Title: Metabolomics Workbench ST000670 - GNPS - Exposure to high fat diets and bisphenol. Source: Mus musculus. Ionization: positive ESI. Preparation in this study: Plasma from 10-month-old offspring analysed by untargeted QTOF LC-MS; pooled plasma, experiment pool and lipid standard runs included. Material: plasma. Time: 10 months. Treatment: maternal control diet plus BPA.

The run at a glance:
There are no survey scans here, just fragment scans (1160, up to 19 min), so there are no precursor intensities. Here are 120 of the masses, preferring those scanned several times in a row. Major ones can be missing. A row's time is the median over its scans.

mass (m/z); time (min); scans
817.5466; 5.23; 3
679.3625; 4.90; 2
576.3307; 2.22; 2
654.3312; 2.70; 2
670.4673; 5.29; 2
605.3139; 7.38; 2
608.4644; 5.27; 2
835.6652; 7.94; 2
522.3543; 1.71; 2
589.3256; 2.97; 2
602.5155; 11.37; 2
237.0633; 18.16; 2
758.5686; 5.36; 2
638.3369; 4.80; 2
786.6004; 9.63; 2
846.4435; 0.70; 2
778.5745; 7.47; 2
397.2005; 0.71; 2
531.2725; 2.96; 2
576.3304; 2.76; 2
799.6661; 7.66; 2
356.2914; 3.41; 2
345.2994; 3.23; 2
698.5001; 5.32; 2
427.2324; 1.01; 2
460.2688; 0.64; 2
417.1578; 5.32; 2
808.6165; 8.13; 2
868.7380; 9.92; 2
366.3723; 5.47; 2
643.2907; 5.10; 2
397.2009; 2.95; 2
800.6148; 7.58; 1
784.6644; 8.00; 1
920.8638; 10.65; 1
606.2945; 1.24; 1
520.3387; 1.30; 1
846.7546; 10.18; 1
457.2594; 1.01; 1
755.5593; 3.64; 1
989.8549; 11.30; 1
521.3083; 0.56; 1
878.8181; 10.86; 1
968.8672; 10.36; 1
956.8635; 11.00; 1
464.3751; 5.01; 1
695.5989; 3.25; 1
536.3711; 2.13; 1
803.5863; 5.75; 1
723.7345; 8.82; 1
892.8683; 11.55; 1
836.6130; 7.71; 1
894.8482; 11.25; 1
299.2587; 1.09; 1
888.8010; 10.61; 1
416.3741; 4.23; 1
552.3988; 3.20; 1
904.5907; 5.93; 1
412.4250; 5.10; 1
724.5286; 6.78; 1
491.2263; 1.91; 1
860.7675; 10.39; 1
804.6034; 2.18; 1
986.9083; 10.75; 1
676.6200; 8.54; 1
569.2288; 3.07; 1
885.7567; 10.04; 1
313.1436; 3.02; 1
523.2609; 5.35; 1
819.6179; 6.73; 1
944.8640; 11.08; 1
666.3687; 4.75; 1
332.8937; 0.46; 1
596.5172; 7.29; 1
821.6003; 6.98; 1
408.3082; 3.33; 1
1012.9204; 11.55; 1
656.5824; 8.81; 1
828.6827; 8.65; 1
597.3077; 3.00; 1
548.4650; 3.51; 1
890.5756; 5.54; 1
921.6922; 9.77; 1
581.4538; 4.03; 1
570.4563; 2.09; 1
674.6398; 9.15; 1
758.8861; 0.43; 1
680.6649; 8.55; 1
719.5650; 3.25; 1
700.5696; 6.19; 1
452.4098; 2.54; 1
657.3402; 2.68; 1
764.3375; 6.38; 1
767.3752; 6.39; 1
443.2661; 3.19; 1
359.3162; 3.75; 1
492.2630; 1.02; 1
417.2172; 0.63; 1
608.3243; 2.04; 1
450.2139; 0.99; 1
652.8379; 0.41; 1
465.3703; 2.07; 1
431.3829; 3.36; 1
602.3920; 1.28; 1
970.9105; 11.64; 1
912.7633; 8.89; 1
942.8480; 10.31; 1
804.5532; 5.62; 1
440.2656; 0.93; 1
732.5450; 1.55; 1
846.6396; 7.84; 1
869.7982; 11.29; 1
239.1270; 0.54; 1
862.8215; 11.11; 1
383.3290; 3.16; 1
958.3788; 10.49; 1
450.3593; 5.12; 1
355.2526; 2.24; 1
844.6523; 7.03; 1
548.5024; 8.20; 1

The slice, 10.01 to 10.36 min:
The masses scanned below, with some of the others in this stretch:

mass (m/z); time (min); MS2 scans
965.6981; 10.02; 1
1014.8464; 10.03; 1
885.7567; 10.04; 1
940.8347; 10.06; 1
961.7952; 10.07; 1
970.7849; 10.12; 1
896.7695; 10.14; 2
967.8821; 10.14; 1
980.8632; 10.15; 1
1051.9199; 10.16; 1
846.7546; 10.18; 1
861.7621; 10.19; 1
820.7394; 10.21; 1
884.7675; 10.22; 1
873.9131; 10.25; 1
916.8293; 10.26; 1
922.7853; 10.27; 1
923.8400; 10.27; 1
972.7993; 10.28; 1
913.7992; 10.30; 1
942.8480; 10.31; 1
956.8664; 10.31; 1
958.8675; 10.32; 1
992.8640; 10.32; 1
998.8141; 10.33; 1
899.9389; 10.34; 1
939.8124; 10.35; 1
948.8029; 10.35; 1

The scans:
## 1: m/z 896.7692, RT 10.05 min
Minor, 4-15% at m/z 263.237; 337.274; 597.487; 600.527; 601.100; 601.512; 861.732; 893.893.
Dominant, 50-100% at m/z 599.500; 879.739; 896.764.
Lipid: TG 54:6 (C57H98O6, [M+NH4]+).
Assigned peaks:
  263.237 C18H31O+
  337.274 C21H37O3+
  597.487 C39H65O4+
  599.500 C39H67O4+
  861.732 C57H97O5+ loss of H2O + NH3
  879.739 C57H99O6+ loss of NH3
  896.764 C57H102NO6+ (precursor)

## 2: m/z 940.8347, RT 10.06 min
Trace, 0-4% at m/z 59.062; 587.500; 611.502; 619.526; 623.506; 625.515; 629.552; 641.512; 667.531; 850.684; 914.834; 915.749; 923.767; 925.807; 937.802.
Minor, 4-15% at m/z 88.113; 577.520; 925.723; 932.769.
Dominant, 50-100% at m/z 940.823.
Best ion formula, uncertain: C60H110NO6+.
Assigned peaks:
  577.520 C37H69O4+
  587.500 C38H67O4+
  611.502 C40H67O4+
  619.526 C39H71O5+
  625.515 C41H69O4+
  629.552 C41H73O4+
  641.512 C41H69O5+
  940.823 C60H110NO6+ (precursor)

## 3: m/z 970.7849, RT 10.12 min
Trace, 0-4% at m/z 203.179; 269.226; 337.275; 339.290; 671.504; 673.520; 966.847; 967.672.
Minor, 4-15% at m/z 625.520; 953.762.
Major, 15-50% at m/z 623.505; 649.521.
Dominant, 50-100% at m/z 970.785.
triacylglycerol; TG 60:11; C63H100O6; [M+NH4]+. Sum composition; the individual chains are not resolved.
Assigned peaks:
  203.179 C15H23+
  269.226 C20H29+
  337.275 C21H37O3+
  339.290 C21H39O3+
  623.505 C41H67O4+
  625.520 C41H69O4+
  649.521 C43H69O4+
  671.504 C45H67O4+
  673.520 C45H69O4+
  953.762 C63H101O6+ loss of NH3
  970.785 C63H104NO6+ (precursor)

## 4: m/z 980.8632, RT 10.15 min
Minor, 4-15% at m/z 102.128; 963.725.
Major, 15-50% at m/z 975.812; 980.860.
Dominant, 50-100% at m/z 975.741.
Best ion formula, uncertain: C63H114NO6+. A better scan would help confirm this. Much of the strong signal is not assigned to this ion.

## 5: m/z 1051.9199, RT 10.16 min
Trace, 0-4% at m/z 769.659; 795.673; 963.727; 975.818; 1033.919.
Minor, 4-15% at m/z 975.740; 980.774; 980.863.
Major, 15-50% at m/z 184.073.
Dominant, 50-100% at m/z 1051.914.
Best ion formula, uncertain: C63H124N2O7P+.
Assigned peaks:
  184.073 C5H15NO4P+
  769.659 C45H90N2O5P+
  795.673 C47H92N2O5P+
  1051.914 C63H124N2O7P+ (precursor)

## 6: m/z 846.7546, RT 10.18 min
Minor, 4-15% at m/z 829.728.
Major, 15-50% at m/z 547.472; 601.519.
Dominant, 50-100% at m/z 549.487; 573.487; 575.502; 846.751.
Level 3: TG 50:3 | C53H96O6 | [M+NH4]+.
Assigned peaks:
  547.472 C35H63O4+
  549.487 C35H65O4+
  573.487 C37H65O4+
  575.502 C37H67O4+
  601.519 C39H69O4+
  829.728 C53H97O6+ loss of NH3
  846.751 C53H100NO6+ (precursor)

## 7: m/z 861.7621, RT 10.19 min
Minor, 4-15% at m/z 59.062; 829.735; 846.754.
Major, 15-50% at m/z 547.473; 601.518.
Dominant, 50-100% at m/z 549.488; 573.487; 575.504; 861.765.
Best ion formula, uncertain: C53H101N2O6+. This ion alone may not settle the call.
Assigned peaks:
  549.488 C35H65O4+
  829.735 C52H97N2O5+ loss of CH4O
  861.765 C53H101N2O6+ (precursor)

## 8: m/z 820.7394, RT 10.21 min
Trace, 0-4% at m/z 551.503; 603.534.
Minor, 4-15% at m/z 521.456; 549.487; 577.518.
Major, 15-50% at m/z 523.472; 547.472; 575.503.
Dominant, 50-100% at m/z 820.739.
[M+NH4]+ of TG 48:2, C51H94O6 (rule-based lipid annotation).
Assigned peaks:
  521.456 C33H61O4+
  523.472 C33H63O4+
  547.472 C35H63O4+
  549.487 C35H65O4+
  551.503 C35H67O4+
  575.503 C37H67O4+
  577.518 C37H69O4+
  603.534 C39H71O4+
  820.739 C51H98NO6+ (precursor)

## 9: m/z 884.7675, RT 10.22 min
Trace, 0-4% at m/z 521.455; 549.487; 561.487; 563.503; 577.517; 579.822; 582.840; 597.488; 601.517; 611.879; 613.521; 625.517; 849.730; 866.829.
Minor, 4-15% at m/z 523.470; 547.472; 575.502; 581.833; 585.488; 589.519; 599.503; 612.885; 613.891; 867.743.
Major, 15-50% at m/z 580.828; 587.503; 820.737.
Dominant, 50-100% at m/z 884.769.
Ion formula C56H102NO6+; adduct and structure open. Likely class: Glycerolipids.
Assigned peaks:
  521.455 C33H61O4+
  523.470 C33H63O4+
  547.472 C35H63O4+
  549.487 C35H65O4+
  561.487 C36H65O4+
  563.503 C36H67O4+
  575.502 C37H67O4+
  577.517 C37H69O4+
  585.488 C38H65O4+
  587.503 C38H67O4+
  589.519 C38H69O4+
  597.488 C39H65O4+
  599.503 C39H67O4+
  601.517 C39H69O4+
  613.521 C40H69O4+
  625.517 C41H69O4+
  820.737 C51H98NO6+ loss of C5H4
  849.730 C56H97O5+ loss of H2O + NH3
  867.743 C56H99O6+ loss of NH3
  884.769 C56H102NO6+ (precursor)

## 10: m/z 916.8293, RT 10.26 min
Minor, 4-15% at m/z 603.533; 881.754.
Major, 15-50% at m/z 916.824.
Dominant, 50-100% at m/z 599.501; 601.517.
Best ion formula, uncertain: C58H110NO6+.
Assigned peaks:
  601.517 C39H69O4+
  603.533 C39H71O4+
  916.824 C58H110NO6+ (precursor)

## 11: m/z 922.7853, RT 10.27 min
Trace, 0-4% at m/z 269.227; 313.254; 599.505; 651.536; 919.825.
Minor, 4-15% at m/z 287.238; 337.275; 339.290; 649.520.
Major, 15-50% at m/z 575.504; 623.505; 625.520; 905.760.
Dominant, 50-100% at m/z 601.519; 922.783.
Lipid: TG 56:7 (C59H100O6, [M+NH4]+).
Assigned peaks:
  269.227 C20H29+
  287.238 C20H31O+
  313.254 C22H33O+
  337.275 C21H37O3+
  339.290 C21H39O3+
  575.504 C37H67O4+
  599.505 C39H67O4+
  601.519 C39H69O4+
  623.505 C41H67O4+
  625.520 C41H69O4+
  649.520 C43H69O4+
  651.536 C43H71O4+
  905.760 C59H101O6+ loss of NH3
  922.783 C59H104NO6+ (precursor)

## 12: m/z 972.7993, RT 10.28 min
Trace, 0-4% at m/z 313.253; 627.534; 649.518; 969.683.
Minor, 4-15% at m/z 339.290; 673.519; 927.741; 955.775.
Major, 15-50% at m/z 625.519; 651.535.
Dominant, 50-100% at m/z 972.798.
triacylglycerol; TG 60:10; C63H102O6; [M+NH4]+. Only the total of carbons and double bonds is known.
Assigned peaks:
  313.253 C22H33O+
  339.290 C21H39O3+
  625.519 C41H69O4+
  627.534 C41H71O4+
  649.518 C43H69O4+
  651.535 C43H71O4+
  673.519 C45H69O4+
  927.741 C61H99O6+ loss of C2H7N
  955.775 C63H103O6+ loss of NH3
  972.798 C63H106NO6+ (precursor)

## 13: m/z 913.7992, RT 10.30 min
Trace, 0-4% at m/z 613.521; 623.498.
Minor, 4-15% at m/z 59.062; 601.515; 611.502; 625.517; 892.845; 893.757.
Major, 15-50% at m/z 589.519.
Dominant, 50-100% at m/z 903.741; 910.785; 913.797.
Best ion formula, uncertain: C58H106NO6+. The selected precursor is its M+1 isotope peak.

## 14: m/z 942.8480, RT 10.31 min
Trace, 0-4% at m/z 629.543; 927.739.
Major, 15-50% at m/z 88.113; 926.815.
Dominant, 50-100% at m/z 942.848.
Best ion formula, uncertain: C60H112NO6+.
Assigned peaks:
  926.815 C59H108NO6+ loss of CH4
  942.848 C60H112NO6+ (precursor)

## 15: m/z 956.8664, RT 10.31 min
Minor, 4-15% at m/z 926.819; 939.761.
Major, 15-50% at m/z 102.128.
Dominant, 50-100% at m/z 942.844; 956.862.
Best ion formula, uncertain: C61H114NO6+. A better scan would help confirm this.
Assigned peaks:
  926.819 C59H108NO6+ loss of C2H6
  942.844 C60H112NO6+ loss of CH2
  956.862 C61H114NO6+ (precursor)

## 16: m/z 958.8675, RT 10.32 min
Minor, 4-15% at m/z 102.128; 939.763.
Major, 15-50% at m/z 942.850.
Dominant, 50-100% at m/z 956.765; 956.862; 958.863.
Best ion formula, uncertain: C61H114NO6+. The selected precursor is its M+2 isotope peak.

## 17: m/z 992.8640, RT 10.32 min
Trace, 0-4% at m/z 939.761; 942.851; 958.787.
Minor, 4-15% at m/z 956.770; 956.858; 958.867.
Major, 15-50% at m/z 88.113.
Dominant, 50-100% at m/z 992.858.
Best ion formula, uncertain: C64H114NO6+. A better scan would help confirm this.

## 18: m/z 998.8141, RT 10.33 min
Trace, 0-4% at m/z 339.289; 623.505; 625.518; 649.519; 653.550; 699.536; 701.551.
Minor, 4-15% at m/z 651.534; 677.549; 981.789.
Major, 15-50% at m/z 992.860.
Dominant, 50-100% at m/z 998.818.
Lipid: TG 62:11 (C65H104O6, [M+NH4]+).
Assigned peaks:
  339.289 C21H39O3+
  623.505 C41H67O4+
  625.518 C41H69O4+
  649.519 C43H69O4+
  651.534 C43H71O4+
  653.550 C43H73O4+
  677.549 C45H73O4+
  699.536 C47H71O4+
  701.551 C47H73O4+
  981.789 C65H105O6+ loss of NH3
  998.818 C65H108NO6+ (precursor)

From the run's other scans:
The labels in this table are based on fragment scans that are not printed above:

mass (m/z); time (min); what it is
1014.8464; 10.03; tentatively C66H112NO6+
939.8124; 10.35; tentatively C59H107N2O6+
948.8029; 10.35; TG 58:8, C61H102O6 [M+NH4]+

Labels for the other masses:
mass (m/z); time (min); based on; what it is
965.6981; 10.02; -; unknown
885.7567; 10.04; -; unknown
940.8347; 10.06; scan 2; tentatively C60H110NO6+
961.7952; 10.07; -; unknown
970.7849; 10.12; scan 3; TG 60:11, C63H100O6 [M+NH4]+
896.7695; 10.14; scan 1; TG 54:6, C57H98O6 [M+NH4]+
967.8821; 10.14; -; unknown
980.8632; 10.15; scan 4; tentatively C63H114NO6+ (the spectrum may be mixed)
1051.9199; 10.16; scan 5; tentatively C63H124N2O7P+
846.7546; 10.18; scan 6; TG 50:3, C53H96O6 [M+NH4]+
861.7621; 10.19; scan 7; tentatively C53H101N2O6+
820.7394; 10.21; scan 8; TG 48:2, C51H94O6 [M+NH4]+
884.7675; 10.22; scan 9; C56H102NO6+
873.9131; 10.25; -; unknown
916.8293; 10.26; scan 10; tentatively C58H110NO6+
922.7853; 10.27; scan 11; TG 56:7, C59H100O6 [M+NH4]+
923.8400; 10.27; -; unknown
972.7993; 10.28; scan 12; TG 60:10, C63H102O6 [M+NH4]+
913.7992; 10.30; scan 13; perhaps an isotope peak of C58H106NO6+
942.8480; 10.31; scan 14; tentatively C60H112NO6+
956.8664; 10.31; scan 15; tentatively C61H114NO6+
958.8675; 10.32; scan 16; perhaps an isotope peak of C61H114NO6+
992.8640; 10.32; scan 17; tentatively C64H114NO6+
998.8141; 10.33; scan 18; TG 62:11, C65H104O6 [M+NH4]+
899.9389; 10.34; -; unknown